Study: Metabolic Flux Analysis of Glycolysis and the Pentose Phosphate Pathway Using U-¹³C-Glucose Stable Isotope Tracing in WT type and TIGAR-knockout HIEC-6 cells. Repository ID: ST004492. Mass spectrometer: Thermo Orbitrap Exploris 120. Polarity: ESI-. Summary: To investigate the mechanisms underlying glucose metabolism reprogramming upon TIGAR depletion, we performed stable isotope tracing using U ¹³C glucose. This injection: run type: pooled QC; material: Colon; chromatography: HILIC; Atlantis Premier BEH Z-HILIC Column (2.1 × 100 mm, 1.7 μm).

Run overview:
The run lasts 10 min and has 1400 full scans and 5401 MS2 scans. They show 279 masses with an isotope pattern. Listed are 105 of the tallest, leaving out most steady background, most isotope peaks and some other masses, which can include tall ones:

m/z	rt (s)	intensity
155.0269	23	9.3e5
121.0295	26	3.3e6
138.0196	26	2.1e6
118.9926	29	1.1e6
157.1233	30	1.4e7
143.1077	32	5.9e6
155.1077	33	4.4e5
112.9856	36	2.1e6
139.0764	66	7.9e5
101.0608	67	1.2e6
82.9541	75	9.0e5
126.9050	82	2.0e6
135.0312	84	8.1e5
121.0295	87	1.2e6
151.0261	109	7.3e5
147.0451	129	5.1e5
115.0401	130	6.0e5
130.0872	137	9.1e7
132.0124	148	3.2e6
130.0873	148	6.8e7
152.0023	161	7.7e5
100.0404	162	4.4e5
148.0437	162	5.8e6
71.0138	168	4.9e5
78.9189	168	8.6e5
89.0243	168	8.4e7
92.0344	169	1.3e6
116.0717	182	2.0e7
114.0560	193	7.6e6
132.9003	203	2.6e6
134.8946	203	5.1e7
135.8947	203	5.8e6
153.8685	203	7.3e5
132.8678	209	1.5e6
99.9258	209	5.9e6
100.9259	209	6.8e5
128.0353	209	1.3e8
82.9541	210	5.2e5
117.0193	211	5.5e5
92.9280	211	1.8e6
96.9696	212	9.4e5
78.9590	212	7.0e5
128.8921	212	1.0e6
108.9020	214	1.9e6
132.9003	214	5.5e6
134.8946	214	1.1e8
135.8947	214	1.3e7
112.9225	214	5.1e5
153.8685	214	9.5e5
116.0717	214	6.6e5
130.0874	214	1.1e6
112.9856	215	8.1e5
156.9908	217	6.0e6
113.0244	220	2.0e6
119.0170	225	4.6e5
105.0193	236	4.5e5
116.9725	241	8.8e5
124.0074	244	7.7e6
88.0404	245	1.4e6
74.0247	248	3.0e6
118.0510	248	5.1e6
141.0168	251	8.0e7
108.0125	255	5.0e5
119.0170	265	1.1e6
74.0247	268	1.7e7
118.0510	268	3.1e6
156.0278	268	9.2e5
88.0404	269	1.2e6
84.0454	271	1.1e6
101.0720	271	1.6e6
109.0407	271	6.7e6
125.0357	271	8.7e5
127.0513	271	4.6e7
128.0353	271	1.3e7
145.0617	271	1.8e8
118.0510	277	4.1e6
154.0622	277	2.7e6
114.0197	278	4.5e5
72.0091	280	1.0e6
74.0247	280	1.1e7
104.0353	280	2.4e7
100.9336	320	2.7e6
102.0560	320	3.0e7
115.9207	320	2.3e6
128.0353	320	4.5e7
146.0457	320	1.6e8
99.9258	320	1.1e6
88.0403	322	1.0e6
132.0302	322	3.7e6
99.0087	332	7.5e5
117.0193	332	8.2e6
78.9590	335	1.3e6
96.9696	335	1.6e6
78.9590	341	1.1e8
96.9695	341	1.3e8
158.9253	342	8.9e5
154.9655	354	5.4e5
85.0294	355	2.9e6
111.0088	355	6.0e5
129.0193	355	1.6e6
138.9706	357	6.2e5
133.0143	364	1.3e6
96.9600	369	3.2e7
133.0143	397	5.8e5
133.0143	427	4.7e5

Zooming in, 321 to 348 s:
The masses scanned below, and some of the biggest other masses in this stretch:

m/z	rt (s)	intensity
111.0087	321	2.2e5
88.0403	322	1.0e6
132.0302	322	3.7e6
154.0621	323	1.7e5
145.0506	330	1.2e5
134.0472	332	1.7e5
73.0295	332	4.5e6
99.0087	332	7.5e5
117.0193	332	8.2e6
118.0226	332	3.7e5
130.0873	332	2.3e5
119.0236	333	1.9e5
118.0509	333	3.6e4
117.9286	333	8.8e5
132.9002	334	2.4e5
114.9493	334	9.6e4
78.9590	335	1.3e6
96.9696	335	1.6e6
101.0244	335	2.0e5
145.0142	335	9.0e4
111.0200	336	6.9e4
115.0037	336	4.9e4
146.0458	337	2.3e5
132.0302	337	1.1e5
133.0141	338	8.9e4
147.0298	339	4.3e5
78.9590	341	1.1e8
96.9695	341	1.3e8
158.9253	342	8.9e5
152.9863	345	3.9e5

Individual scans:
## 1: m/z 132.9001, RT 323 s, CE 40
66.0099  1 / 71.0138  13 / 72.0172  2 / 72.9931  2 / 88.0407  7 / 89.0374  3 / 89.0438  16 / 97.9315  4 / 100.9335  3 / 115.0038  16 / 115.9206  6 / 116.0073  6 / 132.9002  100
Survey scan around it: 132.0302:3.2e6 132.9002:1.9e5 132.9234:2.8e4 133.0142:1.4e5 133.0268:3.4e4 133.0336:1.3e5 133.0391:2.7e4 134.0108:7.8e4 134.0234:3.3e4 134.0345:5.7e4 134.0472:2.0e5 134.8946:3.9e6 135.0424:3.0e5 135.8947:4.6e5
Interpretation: No confident formula. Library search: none. The spectrum may be mixed.

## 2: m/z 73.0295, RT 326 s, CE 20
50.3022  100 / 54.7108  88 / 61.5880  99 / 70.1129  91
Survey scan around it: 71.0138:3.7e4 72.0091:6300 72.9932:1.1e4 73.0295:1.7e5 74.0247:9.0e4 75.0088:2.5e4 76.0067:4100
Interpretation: The ion is C3H5O2-. Possibly formed in the source. Much of the strong signal is not assigned to this ion.

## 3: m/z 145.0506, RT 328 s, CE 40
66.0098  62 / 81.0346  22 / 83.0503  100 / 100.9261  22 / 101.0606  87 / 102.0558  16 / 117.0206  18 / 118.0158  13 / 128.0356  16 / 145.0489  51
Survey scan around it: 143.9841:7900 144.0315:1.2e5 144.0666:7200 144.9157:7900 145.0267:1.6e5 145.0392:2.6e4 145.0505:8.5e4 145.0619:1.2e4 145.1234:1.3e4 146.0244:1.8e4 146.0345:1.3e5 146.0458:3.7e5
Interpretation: Tentative composition C6H9O4-. The call may need more than this one scan. Confidence 0.84. The spectrum may be mixed.
Fragment ions:
- 101.0606 C5H9O2- (loss of CO2)
- 83.0503 C5H7O- (loss of CH2O3)
- 81.0346 C5H5O- (loss of CH2O2 + H2O)

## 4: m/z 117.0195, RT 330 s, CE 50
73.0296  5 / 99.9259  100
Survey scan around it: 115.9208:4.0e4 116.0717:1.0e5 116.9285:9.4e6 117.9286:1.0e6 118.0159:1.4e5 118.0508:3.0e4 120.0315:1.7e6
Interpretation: The ion is C4H5O4-. The spectrum may be mixed.

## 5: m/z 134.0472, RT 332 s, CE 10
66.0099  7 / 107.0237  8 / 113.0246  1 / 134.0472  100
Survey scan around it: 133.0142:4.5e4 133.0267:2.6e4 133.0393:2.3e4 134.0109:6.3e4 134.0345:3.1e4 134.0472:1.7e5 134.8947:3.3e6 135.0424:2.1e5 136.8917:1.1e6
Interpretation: The ion is C5H4N5-. Confidence 0.99.

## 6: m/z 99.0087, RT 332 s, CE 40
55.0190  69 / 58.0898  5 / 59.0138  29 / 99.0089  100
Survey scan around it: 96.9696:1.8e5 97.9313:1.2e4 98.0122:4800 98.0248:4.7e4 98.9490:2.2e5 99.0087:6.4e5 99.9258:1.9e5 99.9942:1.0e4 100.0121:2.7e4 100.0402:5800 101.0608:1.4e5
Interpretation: Likely formula C4H4O3 ([M-H]-, ion C4H3O3-). Confidence 0.96.
Fragment ions:
- 99.0089 C4H3O3- precursor
- 55.0190 C3H3O- (loss of CO2)
Candidates for C4H4O3 [M-H]-, with the chance of each:
- Succinic anhydride, O=C1CCC(=O)O1 34%
- 2-hydroxybuta-2,3-dienoic acid, C=C=C(O)C(=O)O 6%
- 4-oxobut-3-enoic acid, O=C=CCC(=O)O 4%
- 3-methyloxirene-2-carboxylic acid, CC1=C(C(=O)O)O1 4%
- none of these 52%

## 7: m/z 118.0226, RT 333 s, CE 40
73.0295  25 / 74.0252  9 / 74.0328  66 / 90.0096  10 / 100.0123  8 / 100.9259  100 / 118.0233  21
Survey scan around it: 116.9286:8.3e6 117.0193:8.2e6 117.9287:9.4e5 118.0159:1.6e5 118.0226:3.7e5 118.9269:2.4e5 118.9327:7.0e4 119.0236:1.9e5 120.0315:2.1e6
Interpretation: Tentative composition C4H5O4-. What was isolated is the M+1 isotope of that ion. The spectrum may be mixed.

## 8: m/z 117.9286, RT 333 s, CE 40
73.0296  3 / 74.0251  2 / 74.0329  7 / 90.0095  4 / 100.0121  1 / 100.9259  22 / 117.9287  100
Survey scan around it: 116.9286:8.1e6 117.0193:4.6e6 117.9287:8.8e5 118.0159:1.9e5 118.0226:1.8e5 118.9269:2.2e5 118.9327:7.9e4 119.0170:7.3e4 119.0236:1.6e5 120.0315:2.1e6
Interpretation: No confident formula. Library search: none.

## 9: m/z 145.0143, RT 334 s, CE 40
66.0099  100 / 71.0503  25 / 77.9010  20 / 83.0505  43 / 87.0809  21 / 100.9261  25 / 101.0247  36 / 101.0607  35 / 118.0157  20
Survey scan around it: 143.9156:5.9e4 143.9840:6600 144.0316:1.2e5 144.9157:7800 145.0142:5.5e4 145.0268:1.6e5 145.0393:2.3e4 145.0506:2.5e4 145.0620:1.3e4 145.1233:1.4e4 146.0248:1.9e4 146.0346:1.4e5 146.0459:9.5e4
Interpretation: Tentative composition C5H5O5-. The spectrum may be mixed.

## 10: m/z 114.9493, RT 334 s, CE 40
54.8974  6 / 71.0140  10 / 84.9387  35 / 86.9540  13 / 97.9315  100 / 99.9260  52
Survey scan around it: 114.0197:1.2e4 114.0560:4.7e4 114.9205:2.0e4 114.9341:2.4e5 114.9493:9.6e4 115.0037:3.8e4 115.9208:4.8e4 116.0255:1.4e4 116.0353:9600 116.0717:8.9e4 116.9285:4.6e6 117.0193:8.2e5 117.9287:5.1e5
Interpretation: Reads as inorganic or metal-containing ion. Confidence 0.80. The spectrum may be mixed.

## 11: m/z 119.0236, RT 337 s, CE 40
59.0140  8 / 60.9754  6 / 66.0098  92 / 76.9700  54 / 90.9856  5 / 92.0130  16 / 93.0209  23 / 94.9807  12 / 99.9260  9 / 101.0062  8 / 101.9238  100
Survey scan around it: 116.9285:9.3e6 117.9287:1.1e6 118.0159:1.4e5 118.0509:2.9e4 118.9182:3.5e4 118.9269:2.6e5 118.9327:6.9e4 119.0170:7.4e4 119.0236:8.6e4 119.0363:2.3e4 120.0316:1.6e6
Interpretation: Low-mass fragments fit 59.0140 C2H3O2-. No confident formula. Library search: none. The spectrum may be mixed.

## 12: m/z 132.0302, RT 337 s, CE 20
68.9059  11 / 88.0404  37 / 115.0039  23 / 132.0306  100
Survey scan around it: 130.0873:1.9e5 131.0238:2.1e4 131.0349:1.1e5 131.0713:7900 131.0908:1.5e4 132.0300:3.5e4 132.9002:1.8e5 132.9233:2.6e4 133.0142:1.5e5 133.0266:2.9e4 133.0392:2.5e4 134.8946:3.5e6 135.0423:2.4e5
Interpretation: The ion is C4H6NO4-. Confidence 1.00.
Fragment ions:
- 132.0306 C4H6NO4- precursor
- 115.0039 C4H3O4- (loss of NH3)
- 88.0404 C3H6NO2- (loss of CO2)

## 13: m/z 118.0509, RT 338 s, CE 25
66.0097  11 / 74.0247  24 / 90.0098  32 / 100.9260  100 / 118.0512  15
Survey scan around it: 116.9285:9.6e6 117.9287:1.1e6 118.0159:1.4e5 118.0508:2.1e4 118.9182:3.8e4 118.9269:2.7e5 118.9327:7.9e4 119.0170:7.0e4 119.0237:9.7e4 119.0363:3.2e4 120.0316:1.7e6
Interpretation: The ion is C4H8NO3-. The spectrum may be mixed.

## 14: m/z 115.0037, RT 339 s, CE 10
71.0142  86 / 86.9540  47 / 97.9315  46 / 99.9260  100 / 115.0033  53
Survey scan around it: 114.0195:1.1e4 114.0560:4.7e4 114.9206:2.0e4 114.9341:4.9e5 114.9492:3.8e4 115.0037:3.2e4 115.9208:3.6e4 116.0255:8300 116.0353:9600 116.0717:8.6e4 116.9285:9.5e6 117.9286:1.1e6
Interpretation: Likely formula C4H4O4 ([M-H]-, ion C4H3O4-). The spectrum may be mixed.

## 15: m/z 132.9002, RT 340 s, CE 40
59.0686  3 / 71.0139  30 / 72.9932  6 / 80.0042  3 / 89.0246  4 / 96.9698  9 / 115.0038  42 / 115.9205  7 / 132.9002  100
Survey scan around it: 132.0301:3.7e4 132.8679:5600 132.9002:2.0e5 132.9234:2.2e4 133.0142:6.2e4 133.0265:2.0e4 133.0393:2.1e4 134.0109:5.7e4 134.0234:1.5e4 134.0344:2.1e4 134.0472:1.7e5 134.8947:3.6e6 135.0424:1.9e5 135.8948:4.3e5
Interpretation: No confident formula. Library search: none.

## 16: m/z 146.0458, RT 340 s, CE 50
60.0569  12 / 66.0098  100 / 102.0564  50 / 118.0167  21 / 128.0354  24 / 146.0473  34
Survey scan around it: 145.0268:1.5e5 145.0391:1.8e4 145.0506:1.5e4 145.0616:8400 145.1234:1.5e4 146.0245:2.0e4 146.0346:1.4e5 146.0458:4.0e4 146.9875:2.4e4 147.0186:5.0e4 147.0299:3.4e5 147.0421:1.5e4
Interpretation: The ion is C5H8NO4-. The spectrum may be mixed.

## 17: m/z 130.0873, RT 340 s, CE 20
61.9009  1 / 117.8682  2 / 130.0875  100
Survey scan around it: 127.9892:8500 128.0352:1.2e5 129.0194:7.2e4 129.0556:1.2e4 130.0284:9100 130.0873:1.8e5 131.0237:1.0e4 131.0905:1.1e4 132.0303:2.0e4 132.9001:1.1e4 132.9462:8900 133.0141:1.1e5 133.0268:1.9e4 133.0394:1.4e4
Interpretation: The ion is C6H12NO2-. This scan alone may not settle the call.

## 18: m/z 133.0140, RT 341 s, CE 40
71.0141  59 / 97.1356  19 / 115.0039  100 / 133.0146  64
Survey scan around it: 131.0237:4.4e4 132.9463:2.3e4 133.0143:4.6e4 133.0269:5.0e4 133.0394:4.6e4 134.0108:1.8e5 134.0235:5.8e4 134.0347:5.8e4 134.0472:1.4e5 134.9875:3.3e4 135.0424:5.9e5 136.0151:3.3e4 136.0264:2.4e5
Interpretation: Likely formula C4H6O5 ([M-H]-, ion C4H5O5-). Confidence 0.85. The spectrum may be mixed.
Fragment ions:
- 133.0146 C4H5O5- precursor
- 115.0039 C4H3O4- (loss of H2O)
- 71.0141 C3H3O2- (loss of CH2O3)
Candidates for C4H6O5 [M-H]-, with the chance of each:
- Malic acid, O=C(O)CC(O)C(=O)O 43%
- 2,4,4-trihydroxybut-3-enoic acid, O=C(O)C(O)C=C(O)O 22%
- 2,3-dihydroxy-4-oxobutanoic acid, O=CC(O)C(O)C(=O)O 6%
- none of these 29%

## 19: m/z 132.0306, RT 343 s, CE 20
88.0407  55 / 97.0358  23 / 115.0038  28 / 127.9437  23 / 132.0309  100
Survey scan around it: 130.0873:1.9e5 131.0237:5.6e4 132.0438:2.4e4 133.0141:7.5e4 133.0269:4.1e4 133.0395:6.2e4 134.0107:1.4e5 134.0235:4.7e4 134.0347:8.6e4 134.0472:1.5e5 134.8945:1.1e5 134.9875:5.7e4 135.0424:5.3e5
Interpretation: [M-H]- of C4H7NO4; a weak lead is Aspartic acid, NC(CC(=O)O)C(=O)O or something close to it. Confidence 0.53. Likely class: Carboxylic acids and derivatives.
Fragment ions:
- 132.0309 C4H6NO4- precursor
- 115.0038 C4H3O4- (loss of NH3)
- 88.0407 C3H6NO2- (loss of CO2)
Candidates for C4H7NO4 [M-H]-, with the chance of each:
- Aspartic acid, NC(CC(=O)O)C(=O)O 49%
- none of these 51%

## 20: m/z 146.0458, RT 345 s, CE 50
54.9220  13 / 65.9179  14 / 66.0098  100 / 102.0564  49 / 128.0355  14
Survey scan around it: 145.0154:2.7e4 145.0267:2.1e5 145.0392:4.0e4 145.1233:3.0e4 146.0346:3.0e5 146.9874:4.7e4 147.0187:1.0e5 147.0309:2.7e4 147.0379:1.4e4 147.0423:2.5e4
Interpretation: Likely formula C5H9NO4 ([M-H]-, ion C5H8NO4-). The spectrum may be mixed.

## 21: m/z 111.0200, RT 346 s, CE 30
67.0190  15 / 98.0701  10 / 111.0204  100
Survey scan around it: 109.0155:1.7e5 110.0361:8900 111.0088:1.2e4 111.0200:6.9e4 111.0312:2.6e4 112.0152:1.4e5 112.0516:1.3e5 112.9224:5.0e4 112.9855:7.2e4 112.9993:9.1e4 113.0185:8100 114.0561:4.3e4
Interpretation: The ion is C4H3N2O2-. This scan alone may not settle the call.

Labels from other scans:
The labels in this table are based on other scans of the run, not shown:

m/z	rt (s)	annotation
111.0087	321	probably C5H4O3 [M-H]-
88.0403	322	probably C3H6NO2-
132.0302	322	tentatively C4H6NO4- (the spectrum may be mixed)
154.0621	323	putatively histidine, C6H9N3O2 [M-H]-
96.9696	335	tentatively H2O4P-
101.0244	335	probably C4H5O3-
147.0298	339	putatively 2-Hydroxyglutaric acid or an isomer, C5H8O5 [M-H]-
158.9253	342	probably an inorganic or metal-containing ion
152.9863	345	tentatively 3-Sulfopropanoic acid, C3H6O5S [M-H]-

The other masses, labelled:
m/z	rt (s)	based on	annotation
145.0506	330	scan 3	tentatively C6H9O4- (the spectrum may be mixed)
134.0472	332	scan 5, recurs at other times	C5H4N5- (perhaps background, or a peak's tail)
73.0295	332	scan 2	probably C3H5O2- (the spectrum may be mixed)
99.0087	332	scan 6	probably C4H4O3 [M-H]-
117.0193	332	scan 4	probably C4H5O4- (the spectrum may be mixed)
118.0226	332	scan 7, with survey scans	probably an isotope peak of 117.0193
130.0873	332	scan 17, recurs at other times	probably C6H12NO2- (perhaps background, or a peak's tail)
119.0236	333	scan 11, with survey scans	probably an isotope peak of 117.0193
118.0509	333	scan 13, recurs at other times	probably C4H8NO3- (the spectrum may be mixed) (perhaps background, or a peak's tail)
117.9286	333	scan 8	not assigned
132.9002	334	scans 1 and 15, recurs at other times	not assigned (perhaps background, or a peak's tail)
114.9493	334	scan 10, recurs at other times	probably an inorganic or metal-containing ion (perhaps background, or a peak's tail)
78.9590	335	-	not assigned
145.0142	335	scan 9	tentatively C5H5O5- (the spectrum may be mixed)
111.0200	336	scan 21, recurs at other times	probably C4H3N2O2- (perhaps background, or a peak's tail)
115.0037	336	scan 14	probably C4H4O4 [M-H]- (the spectrum may be mixed)
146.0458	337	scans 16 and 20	probably C5H9NO4 [M-H]- (the spectrum may be mixed)
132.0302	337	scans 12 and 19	tentatively Aspartic acid or an isomer, C4H7NO4 [M-H]-
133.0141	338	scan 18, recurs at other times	probably C4H6O5 [M-H]- (the spectrum may be mixed) (perhaps background, or a peak's tail)
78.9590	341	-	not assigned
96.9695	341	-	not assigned